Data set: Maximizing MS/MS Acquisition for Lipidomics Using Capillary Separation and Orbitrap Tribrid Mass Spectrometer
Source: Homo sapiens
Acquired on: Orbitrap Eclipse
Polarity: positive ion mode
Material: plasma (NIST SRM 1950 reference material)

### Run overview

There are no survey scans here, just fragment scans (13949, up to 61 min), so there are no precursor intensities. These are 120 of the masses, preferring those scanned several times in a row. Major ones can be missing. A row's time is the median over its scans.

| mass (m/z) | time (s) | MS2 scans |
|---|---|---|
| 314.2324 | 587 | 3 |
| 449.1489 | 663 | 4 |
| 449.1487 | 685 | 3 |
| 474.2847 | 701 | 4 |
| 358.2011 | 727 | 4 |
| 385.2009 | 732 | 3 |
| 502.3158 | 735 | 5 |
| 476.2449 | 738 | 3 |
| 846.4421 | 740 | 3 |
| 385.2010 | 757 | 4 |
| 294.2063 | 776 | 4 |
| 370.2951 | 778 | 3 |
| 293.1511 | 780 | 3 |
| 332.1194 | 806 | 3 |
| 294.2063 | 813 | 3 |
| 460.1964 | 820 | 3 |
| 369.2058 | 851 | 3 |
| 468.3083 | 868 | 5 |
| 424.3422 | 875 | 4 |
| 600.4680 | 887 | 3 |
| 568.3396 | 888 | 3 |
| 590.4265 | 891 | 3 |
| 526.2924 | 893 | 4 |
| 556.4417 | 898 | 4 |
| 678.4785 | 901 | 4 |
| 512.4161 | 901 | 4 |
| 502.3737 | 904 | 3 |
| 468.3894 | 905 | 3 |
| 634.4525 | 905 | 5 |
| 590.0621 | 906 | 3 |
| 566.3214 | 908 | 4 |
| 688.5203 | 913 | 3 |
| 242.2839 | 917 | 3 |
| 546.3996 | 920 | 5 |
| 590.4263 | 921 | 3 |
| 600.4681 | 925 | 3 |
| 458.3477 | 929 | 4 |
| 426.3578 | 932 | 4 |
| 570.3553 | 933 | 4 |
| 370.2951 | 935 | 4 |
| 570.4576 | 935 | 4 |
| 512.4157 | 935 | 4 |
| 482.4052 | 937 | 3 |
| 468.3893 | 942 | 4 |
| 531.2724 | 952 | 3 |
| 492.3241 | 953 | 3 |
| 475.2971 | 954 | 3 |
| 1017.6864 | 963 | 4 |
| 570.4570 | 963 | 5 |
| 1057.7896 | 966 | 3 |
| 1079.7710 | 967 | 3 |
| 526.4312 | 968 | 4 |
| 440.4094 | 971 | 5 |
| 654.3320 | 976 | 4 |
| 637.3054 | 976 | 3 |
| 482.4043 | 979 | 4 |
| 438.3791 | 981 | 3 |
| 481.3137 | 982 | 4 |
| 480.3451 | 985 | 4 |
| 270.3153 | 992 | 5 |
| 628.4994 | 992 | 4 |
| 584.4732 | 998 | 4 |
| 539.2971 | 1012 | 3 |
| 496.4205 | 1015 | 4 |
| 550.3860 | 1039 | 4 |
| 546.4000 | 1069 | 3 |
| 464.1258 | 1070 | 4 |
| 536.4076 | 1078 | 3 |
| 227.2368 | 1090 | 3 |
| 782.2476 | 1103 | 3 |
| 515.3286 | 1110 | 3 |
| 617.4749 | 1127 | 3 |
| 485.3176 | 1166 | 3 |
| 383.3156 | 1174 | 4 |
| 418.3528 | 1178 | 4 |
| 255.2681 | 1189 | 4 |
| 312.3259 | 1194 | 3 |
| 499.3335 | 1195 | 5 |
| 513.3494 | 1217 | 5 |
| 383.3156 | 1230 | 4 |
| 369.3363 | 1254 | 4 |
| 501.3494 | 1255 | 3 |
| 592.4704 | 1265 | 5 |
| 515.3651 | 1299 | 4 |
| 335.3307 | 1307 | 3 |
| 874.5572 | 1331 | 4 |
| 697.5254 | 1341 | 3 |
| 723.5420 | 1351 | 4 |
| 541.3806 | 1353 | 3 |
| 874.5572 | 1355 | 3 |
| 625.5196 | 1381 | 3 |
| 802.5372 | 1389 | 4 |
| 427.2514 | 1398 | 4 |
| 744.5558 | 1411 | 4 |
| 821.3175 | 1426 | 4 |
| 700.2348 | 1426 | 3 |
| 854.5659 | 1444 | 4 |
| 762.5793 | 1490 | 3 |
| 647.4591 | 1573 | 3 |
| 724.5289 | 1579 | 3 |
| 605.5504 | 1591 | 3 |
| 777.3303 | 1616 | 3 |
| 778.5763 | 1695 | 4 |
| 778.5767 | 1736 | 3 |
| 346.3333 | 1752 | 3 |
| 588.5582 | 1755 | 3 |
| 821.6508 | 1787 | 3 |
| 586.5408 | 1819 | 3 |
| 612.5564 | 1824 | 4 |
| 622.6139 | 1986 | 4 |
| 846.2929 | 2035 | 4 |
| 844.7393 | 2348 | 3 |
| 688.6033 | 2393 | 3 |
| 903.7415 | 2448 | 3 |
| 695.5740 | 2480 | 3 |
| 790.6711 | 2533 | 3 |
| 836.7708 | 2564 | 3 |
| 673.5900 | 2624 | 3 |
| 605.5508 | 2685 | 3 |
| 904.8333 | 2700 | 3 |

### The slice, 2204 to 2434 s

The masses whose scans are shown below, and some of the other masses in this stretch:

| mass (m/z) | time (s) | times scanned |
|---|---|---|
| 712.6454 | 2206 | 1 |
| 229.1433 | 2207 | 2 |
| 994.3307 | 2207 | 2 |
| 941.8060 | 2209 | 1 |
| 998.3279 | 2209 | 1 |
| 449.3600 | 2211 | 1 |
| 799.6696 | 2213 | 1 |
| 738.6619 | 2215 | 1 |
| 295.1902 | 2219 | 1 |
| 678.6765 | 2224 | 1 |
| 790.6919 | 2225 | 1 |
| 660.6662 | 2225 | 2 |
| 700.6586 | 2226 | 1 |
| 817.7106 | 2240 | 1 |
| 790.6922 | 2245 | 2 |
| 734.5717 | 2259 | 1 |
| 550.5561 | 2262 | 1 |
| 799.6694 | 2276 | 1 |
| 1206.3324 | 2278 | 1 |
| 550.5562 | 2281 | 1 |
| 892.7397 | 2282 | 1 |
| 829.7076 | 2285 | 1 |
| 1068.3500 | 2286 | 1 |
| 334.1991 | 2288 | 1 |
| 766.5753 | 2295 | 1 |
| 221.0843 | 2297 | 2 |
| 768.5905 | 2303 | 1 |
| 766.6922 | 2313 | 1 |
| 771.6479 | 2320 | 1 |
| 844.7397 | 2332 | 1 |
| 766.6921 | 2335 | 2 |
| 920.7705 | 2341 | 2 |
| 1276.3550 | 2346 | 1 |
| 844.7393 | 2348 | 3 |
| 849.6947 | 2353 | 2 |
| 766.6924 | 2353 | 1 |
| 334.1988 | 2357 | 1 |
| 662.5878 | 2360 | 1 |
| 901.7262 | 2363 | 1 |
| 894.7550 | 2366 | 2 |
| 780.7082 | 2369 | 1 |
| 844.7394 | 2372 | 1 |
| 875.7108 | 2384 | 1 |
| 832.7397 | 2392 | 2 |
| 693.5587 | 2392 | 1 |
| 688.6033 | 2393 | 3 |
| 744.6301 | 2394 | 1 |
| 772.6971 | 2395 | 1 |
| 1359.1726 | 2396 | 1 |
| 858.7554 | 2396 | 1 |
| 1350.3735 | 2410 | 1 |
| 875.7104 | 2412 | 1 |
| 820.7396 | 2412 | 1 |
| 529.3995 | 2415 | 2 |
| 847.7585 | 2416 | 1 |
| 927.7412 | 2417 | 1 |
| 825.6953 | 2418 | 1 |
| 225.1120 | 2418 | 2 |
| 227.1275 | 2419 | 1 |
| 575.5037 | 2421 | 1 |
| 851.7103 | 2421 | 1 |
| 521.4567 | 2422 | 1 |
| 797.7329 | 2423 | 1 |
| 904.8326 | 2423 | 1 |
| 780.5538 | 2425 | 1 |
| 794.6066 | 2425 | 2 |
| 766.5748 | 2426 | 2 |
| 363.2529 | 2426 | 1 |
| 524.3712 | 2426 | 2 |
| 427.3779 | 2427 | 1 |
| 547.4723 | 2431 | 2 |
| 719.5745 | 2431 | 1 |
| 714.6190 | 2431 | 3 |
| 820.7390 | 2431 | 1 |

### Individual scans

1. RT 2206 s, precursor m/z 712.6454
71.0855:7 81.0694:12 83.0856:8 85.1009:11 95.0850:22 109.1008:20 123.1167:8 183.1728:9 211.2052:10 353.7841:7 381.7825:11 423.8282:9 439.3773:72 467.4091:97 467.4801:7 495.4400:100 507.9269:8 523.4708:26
triacylglycerol; TG 40:0; C43H82O6; [M+NH4]+. Sum composition; the individual chains are not resolved.
Peaks: m/z 523.4708 C33H63O4+; m/z 495.4400 C31H59O4+; m/z 467.4801 C31H63O2+; m/z 467.4091 C29H55O4+; m/z 439.3773 C27H51O4+; m/z 211.2052 C14H27O+; m/z 123.1167 C9H15+; m/z 109.1008 C8H13+; m/z 95.0850 C7H11+; m/z 85.1009 C6H13+; m/z 83.0856 C6H11+; m/z 81.0694 C6H9+; m/z 71.0855 C5H11+

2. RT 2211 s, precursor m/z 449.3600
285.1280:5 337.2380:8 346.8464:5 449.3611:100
Composition C26H50NaO4+; not identified further. Another ion of the same compound would help confirm this.

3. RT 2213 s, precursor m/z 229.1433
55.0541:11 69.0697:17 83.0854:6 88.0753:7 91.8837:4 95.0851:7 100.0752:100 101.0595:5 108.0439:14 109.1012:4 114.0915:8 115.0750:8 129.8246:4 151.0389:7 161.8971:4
Ion formula probably C12H21O4+. Another ion of the same compound would help confirm this. Some main peaks are unassigned, so the spectrum may be mixed.

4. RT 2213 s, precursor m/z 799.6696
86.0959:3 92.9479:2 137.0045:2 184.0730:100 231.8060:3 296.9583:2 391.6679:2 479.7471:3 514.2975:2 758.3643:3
sphingomyelin; SM 41:2;O2; C46H91N2O6P; [M+H]+. Sum composition; the individual chains are not resolved.
Peaks: m/z 184.0730 C5H15NO4P+

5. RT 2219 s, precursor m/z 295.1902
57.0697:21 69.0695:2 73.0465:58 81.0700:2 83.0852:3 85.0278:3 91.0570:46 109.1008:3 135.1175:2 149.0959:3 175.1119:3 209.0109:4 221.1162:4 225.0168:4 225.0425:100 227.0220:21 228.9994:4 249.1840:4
Likely siloxane background ion. Confidence 0.95.

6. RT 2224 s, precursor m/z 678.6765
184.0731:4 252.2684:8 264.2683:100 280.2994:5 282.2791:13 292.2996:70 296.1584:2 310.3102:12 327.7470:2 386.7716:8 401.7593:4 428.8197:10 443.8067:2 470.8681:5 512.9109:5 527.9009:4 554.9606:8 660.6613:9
Level 3: Cer 44:1;O2 | C44H87NO3 | [M+H]+.
Peaks: m/z 660.6613 C44H86NO2+ (loss of H2O); m/z 310.3102 C20H40NO+; m/z 292.2996 C20H38N+; m/z 282.2791 C18H36NO+; m/z 280.2994 C19H38N+; m/z 264.2683 C18H34N+; m/z 252.2684 C17H34N+

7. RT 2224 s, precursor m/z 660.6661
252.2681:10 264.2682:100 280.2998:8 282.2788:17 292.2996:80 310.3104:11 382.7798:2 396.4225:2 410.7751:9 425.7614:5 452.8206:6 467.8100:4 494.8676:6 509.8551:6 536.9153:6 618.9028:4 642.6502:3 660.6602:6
Comes out with scan 6, and together they fit one molecule, C44H87NO3, as [M+H]+ there and [M+H-H2O]+ here. Fragments are those of a ceramide. Mass fits Cer 44:1;O2, C44H87NO3, as [M+H-H2O]+.
Peaks: m/z 660.6602 precursor; m/z 310.3104 C20H40NO+; m/z 292.2996 C20H38N+; m/z 282.2788 C18H36NO+; m/z 280.2998 C19H38N+; m/z 264.2682 C18H34N+; m/z 252.2681 C17H34N+

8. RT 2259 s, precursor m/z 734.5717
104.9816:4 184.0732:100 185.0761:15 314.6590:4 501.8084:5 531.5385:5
[M+H]+ of PC 32:0, C40H80NO8P (rule-based lipid annotation). Only the total of carbons and double bonds is known.
Peaks: m/z 184.0732 C5H15NO4P+; m/z 104.9816 C2HO5+

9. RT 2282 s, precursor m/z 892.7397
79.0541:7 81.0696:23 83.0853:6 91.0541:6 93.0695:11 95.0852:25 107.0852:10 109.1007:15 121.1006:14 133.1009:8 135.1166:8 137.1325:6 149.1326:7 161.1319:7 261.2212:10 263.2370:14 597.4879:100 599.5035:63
Likely formula C57H94O6 ([M+NH4]+, ion C57H98NO6+). Confidence 0.92. Likely class: Glycerolipids.
Peaks: m/z 599.5035 C39H67O4+; m/z 597.4879 C39H65O4+; m/z 263.2370 C18H31O+; m/z 261.2212 C18H29O+; m/z 161.1319 C12H17+; m/z 149.1326 C11H17+; m/z 137.1325 C10H17+; m/z 135.1166 C10H15+; m/z 133.1009 C10H13+; m/z 121.1006 C9H13+; m/z 109.1007 C8H13+; m/z 107.0852 C8H11+; m/z 95.0852 C7H11+; m/z 93.0695 C7H9+; m/z 91.0541 C7H7+; m/z 83.0853 C6H11+; m/z 81.0696 C6H9+; m/z 79.0541 C6H7+

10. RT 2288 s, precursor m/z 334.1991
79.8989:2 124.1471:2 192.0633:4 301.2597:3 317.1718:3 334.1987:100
Ion formula probably C17H29NNaO4+.

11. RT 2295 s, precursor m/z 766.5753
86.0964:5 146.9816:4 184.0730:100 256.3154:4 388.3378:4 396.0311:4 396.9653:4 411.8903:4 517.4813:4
Composition C44H81NO7P+; not identified further. Confidence 0.99. Likely class: Glycerophospholipids.
Peaks: m/z 184.0730 C5H15NO4P+; m/z 86.0964 C5H12N+

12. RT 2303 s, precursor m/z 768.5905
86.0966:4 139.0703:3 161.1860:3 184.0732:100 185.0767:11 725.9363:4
Level 3: PC O-36:4 | C44H82NO7P | [M+H]+. Only the total of carbons and double bonds is known.
Peaks: m/z 184.0732 C5H15NO4P+; m/z 86.0966 C5H12N+

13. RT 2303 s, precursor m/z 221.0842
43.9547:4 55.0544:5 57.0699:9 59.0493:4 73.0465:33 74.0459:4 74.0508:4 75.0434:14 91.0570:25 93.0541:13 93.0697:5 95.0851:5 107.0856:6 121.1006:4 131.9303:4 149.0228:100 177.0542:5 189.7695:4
By mass alone: 107.0856 C8H11+, 93.0697 C7H9+, 93.0541 C3H9O3+, 75.0434 C3H7O2+, 57.0699 C4H9+, 55.0544 C4H7+. No formula scored well. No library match.

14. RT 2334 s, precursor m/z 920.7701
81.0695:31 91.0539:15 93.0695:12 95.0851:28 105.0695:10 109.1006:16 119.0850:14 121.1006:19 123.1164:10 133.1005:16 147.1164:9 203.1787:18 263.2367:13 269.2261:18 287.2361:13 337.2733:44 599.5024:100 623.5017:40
triacylglycerol; TG 56:8; C59H98O6; [M+NH4]+. Only the total of carbons and double bonds is known.
Peaks: m/z 623.5017 C41H67O4+; m/z 599.5024 C39H67O4+; m/z 337.2733 C21H37O3+; m/z 287.2361 C20H31O+; m/z 269.2261 C20H29+; m/z 263.2367 C18H31O+; m/z 203.1787 C15H23+; m/z 147.1164 C11H15+; m/z 133.1005 C10H13+; m/z 123.1164 C9H15+; m/z 121.1006 C9H13+; m/z 119.0850 C9H11+; m/z 109.1006 C8H13+; m/z 105.0695 C8H9+; m/z 95.0851 C7H11+; m/z 93.0695 C7H9+; m/z 91.0539 C7H7+; m/z 81.0695 C6H9+

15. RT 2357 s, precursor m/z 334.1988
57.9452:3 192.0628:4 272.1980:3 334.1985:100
Composition C17H29NNaO4+; not identified further. Confidence 0.95.
Peaks: m/z 334.1985 precursor; m/z 272.1980 C16H27NNaO+ (loss of CH2O3); m/z 192.0628 C8H11NNaO3+

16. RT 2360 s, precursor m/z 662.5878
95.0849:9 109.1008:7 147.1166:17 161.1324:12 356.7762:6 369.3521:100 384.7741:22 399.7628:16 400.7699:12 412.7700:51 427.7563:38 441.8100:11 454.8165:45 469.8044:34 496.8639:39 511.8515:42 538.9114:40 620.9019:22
Level 3: CE 18:4 | C45H72O2 | [M+NH4]+.
Peaks: m/z 161.1324 C12H17+; m/z 147.1166 C11H15+; m/z 109.1008 C8H13+; m/z 95.0849 C7H11+

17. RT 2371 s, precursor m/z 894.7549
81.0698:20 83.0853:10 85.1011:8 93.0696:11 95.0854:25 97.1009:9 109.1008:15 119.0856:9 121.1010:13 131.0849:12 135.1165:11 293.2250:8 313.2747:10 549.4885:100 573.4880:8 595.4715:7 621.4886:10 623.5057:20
Composition C57H100NO6+; not identified further. Confidence 1.00.
Peaks: m/z 595.4715 C39H63O4+; m/z 573.4880 C37H65O4+; m/z 549.4885 C38H63NO+•; m/z 313.2747 C22H35N+•; m/z 293.2250 C22H29+; m/z 135.1165 C10H15+; m/z 131.0849 C10H11+; m/z 121.1010 C9H13+; m/z 119.0856 C9H11+; m/z 109.1008 C8H13+; m/z 97.1009 C7H13+; m/z 95.0854 C7H11+; m/z 93.0696 C7H9+; m/z 85.1011 C6H13+; m/z 83.0853 C6H11+; m/z 81.0698 C6H9+

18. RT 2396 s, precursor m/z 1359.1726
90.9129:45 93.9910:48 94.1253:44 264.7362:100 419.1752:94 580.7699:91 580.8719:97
Composition C94H152NO4+; not identified further. Another ion of the same compound would help confirm this. Some main peaks are unassigned, so the spectrum may be mixed.

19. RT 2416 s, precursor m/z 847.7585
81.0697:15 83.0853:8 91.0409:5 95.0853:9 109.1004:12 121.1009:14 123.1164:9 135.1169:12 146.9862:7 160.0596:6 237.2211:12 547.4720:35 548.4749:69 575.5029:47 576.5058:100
Ion formula probably C53H100NO6+. The selected precursor is its M+1 isotope peak.

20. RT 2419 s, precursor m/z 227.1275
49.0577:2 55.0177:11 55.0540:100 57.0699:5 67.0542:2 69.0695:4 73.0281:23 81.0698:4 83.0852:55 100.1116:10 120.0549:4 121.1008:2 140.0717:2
Likely formula C12H18O4 ([M+H]+, ion C12H19O4+). Confidence 0.98.
Peaks: m/z 83.0852 C6H11+; m/z 73.0281 C3H5O2+; m/z 57.0699 C4H9+; m/z 55.0540 C4H7+; m/z 55.0177 C3H3O+
Ranked candidates for C12H18O4 [M+H]+: 0.48 1,6-Bis(acryloyloxy)hexane, C=CC(=O)OCCCCCCOC(=O)C=C; 0.07 (3-methyl-5-prop-2-enoyloxypentyl) prop-2-enoate, C=CC(=O)OCCC(C)CCOC(=O)C=C; 0.04 2-prop-2-enoyloxyhexyl prop-2-enoate, C=CC(=O)OCC(CCCC)OC(=O)C=C; 0.04 5-prop-2-enoyloxyhexyl prop-2-enoate, C=CC(=O)OCCCCC(C)OC(=O)C=C; 0.37 none of these

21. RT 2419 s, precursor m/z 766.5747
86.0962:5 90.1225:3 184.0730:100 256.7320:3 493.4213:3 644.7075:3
[M+H]+ of PC O-36:5, C44H80NO7P (rule-based lipid annotation). Sum composition; the individual chains are not resolved.
Peaks: m/z 184.0730 C5H15NO4P+; m/z 86.0962 C5H12N+

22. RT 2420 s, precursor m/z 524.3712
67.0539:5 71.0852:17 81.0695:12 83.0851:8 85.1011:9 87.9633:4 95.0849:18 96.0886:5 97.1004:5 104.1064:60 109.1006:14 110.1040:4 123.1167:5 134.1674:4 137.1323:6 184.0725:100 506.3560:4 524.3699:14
[M+H]+ of LPC 18:0, C26H54NO7P (rule-based lipid annotation). Branching and the place of the chain on the backbone are not determined.
Peaks: m/z 524.3699 precursor; m/z 184.0725 C5H15NO4P+; m/z 137.1323 C10H17+; m/z 123.1167 C9H15+; m/z 109.1006 C8H13+; m/z 104.1064 C5H14NO+; m/z 97.1004 C7H13+; m/z 95.0849 C7H11+; m/z 85.1011 C6H13+; m/z 83.0851 C6H11+; m/z 81.0695 C6H9+; m/z 71.0852 C5H11+; m/z 67.0539 C5H7+

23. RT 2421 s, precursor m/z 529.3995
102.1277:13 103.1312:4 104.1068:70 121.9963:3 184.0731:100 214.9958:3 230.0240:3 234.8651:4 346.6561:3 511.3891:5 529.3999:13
Level 4: C32H53N2O4+.
Peaks: m/z 529.3999 precursor; m/z 511.3891 C32H51N2O3+ (loss of H2O); m/z 104.1068 C5H14NO+; m/z 102.1277 C6H16N+

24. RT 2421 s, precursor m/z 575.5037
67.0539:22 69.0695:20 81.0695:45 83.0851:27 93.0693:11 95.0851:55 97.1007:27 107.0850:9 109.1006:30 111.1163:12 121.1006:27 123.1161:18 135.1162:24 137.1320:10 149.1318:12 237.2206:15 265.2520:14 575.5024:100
Composition C37H67O4+; not identified further. Confidence 0.99.
Peaks: m/z 575.5024 precursor; m/z 265.2520 C18H33O+; m/z 237.2206 C16H29O+; m/z 149.1318 C11H17+; m/z 137.1320 C10H17+; m/z 135.1162 C10H15+; m/z 123.1161 C9H15+; m/z 121.1006 C9H13+; m/z 111.1163 C8H15+; m/z 109.1006 C8H13+; m/z 107.0850 C8H11+; m/z 97.1007 C7H13+; m/z 95.0851 C7H11+; m/z 93.0693 C7H9+; m/z 83.0851 C6H11+; m/z 81.0695 C6H9+; m/z 69.0695 C5H9+; m/z 67.0539 C5H7+

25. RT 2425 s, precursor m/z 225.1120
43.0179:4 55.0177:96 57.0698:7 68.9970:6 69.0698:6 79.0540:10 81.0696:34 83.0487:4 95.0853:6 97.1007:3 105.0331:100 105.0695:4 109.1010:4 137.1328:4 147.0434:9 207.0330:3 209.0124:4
Composition C12H17O4+; not identified further. Confidence 0.99.
Peaks: m/z 147.0434 C9H7O2+; m/z 105.0331 C7H5O+; m/z 95.0853 C7H11+; m/z 83.0487 C5H7O+; m/z 81.0696 C6H9+; m/z 79.0540 C6H7+; m/z 69.0698 C5H9+; m/z 68.9970 C3HO2+; m/z 57.0698 C4H9+; m/z 55.0177 C3H3O+; m/z 43.0179 C2H3O+

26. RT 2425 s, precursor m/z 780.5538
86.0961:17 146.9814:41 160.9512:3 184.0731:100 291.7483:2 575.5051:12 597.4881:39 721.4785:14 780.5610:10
Composition C42H80NNaO8P+; not identified further. Confidence 0.99. Likely class: Glycerophospholipids.
Peaks: m/z 721.4785 C39H71NaO8P+ (loss of C3H9N); m/z 597.4881 C39H65O4+; m/z 575.5051 C40H65NO+•; m/z 146.9814 C2H5NaO4P+; m/z 86.0961 C5H12N+

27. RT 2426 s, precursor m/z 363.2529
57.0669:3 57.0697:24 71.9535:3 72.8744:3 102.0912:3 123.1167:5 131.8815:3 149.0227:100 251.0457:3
Likely formula C22H34O4 ([M+H]+, ion C22H35O4+). Confidence 0.95. Likely class: Benzene and substituted derivatives.
Peaks: m/z 149.0227 C8H5O3+; m/z 123.1167 C9H15+; m/z 57.0697 C4H9+
Ranked candidates for C22H34O4 [M+H]+: 0.20 Diisoheptyl phthalate, CC(C)CCCCOC(=O)c1ccccc1C(=O)OCCCCC(C)C; 0.20 Diheptyl phthalate, CCCCCCCOC(=O)c1ccccc1C(=O)OCCCCCCC; 0.05 bis(2,4-dimethylpentan-3-yl) benzene-1,2-dicarboxylate, CC(C)C(OC(=O)c1ccccc1C(=O)OC(C(C)C)C(C)C)C(C)C; 0.55 none of these

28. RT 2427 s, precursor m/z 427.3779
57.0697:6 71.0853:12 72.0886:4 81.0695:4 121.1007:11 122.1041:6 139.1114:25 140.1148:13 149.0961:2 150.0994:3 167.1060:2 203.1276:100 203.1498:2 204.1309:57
Likely formula C26H50O4 ([M+H]+, ion C26H51O4+). Confidence 0.99. Likely class: Fatty Acyls.
Peaks: m/z 203.1276 C10H19O4+; m/z 139.1114 C9H15O+; m/z 121.1007 C9H13+; m/z 71.0853 C5H11+; m/z 57.0697 C4H9+

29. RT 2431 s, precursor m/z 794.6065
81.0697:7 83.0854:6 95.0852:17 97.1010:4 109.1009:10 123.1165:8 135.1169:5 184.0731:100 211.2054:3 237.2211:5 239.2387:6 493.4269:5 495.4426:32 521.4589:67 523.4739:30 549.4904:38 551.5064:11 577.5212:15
Lipid: PC O-38:5 (C46H84NO7P, [M+H]+).
Peaks: m/z 577.5212 C40H67NO+•; m/z 551.5064 C38H65NO+•; m/z 549.4904 C38H63NO+•; m/z 523.4739 C36H61NO+•; m/z 521.4589 C36H59NO+•; m/z 495.4426 C34H57NO+•; m/z 237.2211 C16H29O+; m/z 184.0731 C5H15NO4P+; m/z 135.1169 C10H15+; m/z 123.1165 C9H15+; m/z 109.1009 C8H13+; m/z 95.0852 C7H11+; m/z 83.0854 C6H11+; m/z 81.0697 C6H9+

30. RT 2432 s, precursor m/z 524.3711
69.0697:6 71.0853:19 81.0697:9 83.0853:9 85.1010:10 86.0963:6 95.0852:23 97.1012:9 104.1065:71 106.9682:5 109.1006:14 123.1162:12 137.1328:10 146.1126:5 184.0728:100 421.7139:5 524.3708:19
Lipid: LPC 18:0 (C26H54NO7P, [M+H]+).
Peaks: m/z 524.3708 precursor; m/z 184.0728 C5H15NO4P+; m/z 137.1328 C10H17+; m/z 123.1162 C9H15+; m/z 109.1006 C8H13+; m/z 104.1065 C5H14NO+; m/z 97.1012 C7H13+; m/z 95.0852 C7H11+; m/z 86.0963 C5H12N+; m/z 85.1010 C6H13+; m/z 83.0853 C6H11+; m/z 81.0697 C6H9+; m/z 71.0853 C5H11+; m/z 69.0697 C5H9+

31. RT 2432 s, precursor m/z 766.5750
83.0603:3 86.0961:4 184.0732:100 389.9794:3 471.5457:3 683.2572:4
[M+H]+ of PC O-36:5, C44H80NO7P (rule-based lipid annotation).
Peaks: m/z 184.0732 C5H15NO4P+

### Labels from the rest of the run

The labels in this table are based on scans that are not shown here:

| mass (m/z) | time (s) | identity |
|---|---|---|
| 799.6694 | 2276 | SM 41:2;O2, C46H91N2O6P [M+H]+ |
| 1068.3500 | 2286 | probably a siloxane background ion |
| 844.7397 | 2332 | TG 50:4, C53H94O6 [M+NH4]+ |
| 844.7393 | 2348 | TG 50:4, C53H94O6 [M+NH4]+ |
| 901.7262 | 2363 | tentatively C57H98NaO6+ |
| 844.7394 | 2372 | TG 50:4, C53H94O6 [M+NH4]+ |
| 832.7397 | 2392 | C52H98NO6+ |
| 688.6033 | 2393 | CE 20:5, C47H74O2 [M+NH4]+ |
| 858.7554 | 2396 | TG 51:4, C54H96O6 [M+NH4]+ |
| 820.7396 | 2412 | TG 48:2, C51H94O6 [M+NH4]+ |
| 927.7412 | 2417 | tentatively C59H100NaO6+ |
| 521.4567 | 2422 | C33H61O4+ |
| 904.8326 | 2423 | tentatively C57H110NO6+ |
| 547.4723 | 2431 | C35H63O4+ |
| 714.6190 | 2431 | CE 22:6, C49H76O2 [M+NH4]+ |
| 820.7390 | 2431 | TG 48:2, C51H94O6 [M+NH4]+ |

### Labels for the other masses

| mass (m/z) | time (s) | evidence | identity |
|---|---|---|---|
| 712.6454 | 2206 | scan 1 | TG 40:0, C43H82O6 [M+NH4]+ |
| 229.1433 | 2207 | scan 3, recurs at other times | tentatively C12H21O4+ (the spectrum may be mixed) (perhaps background, or a peak's tail) |
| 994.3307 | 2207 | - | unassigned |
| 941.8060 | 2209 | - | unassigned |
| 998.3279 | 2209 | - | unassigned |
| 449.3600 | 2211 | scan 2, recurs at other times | probably C26H50NaO4+ (perhaps background, or a peak's tail) |
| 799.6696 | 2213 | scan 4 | SM 41:2;O2, C46H91N2O6P [M+H]+ |
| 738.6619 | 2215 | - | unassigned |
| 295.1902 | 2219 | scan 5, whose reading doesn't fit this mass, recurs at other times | unassigned (perhaps background, or a peak's tail) |
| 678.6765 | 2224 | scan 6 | Cer 44:1;O2, C44H87NO3 [M+H]+ |
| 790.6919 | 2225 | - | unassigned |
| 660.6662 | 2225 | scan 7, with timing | probably [M+H-H2O]+ of the molecule that gives 678.6765 (Cer 44:1;O2) |
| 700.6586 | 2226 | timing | probably [M+Na]+ of the molecule that gives 678.6765 (Cer 44:1;O2) |
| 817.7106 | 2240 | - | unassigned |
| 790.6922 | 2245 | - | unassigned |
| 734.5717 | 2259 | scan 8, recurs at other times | PC 32:0, C40H80NO8P [M+H]+ (perhaps background, or a peak's tail) |
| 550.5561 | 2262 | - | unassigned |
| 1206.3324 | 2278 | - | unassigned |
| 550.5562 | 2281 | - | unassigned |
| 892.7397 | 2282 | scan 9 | probably C57H94O6 [M+NH4]+ |
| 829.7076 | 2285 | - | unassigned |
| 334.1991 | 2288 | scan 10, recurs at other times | tentatively C17H29NNaO4+ (perhaps background, or a peak's tail) |
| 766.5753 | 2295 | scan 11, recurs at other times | C44H81NO7P+ (perhaps background, or a peak's tail) |
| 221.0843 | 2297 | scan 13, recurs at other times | unassigned (perhaps background, or a peak's tail) |
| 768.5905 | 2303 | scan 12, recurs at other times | PC O-36:4, C44H82NO7P [M+H]+ (perhaps background, or a peak's tail) |
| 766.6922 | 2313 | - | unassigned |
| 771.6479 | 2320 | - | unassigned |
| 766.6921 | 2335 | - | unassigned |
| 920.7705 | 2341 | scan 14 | TG 56:8, C59H98O6 [M+NH4]+ |
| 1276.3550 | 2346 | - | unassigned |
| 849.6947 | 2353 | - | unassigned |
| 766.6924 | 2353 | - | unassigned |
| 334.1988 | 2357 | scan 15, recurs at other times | C17H29NNaO4+ (perhaps background, or a peak's tail) |
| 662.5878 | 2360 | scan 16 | CE 18:4, C45H72O2 [M+NH4]+ |
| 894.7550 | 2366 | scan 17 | C57H100NO6+ |
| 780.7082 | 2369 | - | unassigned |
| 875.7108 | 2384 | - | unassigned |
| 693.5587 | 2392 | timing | probably [M+Na]+ of the molecule that gives 688.6033 (CE 20:5) |
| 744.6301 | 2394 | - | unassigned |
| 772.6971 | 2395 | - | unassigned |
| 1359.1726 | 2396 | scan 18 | probably C94H152NO4+ (the spectrum may be mixed) |
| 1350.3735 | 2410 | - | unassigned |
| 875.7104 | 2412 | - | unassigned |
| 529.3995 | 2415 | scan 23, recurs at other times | C32H53N2O4+ (perhaps background, or a peak's tail) |
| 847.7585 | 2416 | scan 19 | perhaps an isotope peak of C53H100NO6+ |
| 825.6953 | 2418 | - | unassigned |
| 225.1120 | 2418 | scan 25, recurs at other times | C12H17O4+ (perhaps background, or a peak's tail) |
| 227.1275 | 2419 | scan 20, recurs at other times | probably C12H18O4 [M+H]+ (perhaps background, or a peak's tail) |
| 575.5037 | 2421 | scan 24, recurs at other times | C37H67O4+ (perhaps background, or a peak's tail) |
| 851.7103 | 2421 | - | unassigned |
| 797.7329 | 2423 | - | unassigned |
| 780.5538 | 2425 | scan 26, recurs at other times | C42H80NNaO8P+ (perhaps background, or a peak's tail) |
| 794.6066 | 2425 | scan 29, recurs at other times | PC O-38:5, C46H84NO7P [M+H]+ (perhaps background, or a peak's tail) |
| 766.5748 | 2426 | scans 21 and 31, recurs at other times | PC O-36:5, C44H80NO7P [M+H]+ (perhaps background, or a peak's tail) |
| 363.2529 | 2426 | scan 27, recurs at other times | probably C22H34O4 [M+H]+ (perhaps background, or a peak's tail) |
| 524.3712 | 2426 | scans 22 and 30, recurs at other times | LPC 18:0, C26H54NO7P [M+H]+ (perhaps background, or a peak's tail) |
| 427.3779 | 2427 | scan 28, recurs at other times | probably C26H50O4 [M+H]+ (perhaps background, or a peak's tail) |
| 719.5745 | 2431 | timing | probably [M+Na]+ of the molecule that gives 714.6190 (CE 22:6) |

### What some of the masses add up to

- At 2224 s, 3 masses probably come from one molecule, Cer 44:1;O2 (C44H87NO3): 678.6765 [M+H]+, 700.6586 [M+Na]+ and 660.6662 [M+H-H2O]+.
- At 2393 s, 2 masses probably come from one molecule, CE 20:5 (C47H74O2): 688.6033 [M+NH4]+ and 693.5587 [M+Na]+.
- At 2431 s, 2 masses probably come from one molecule, CE 22:6 (C49H76O2): 714.6190 [M+NH4]+ and 719.5745 [M+Na]+.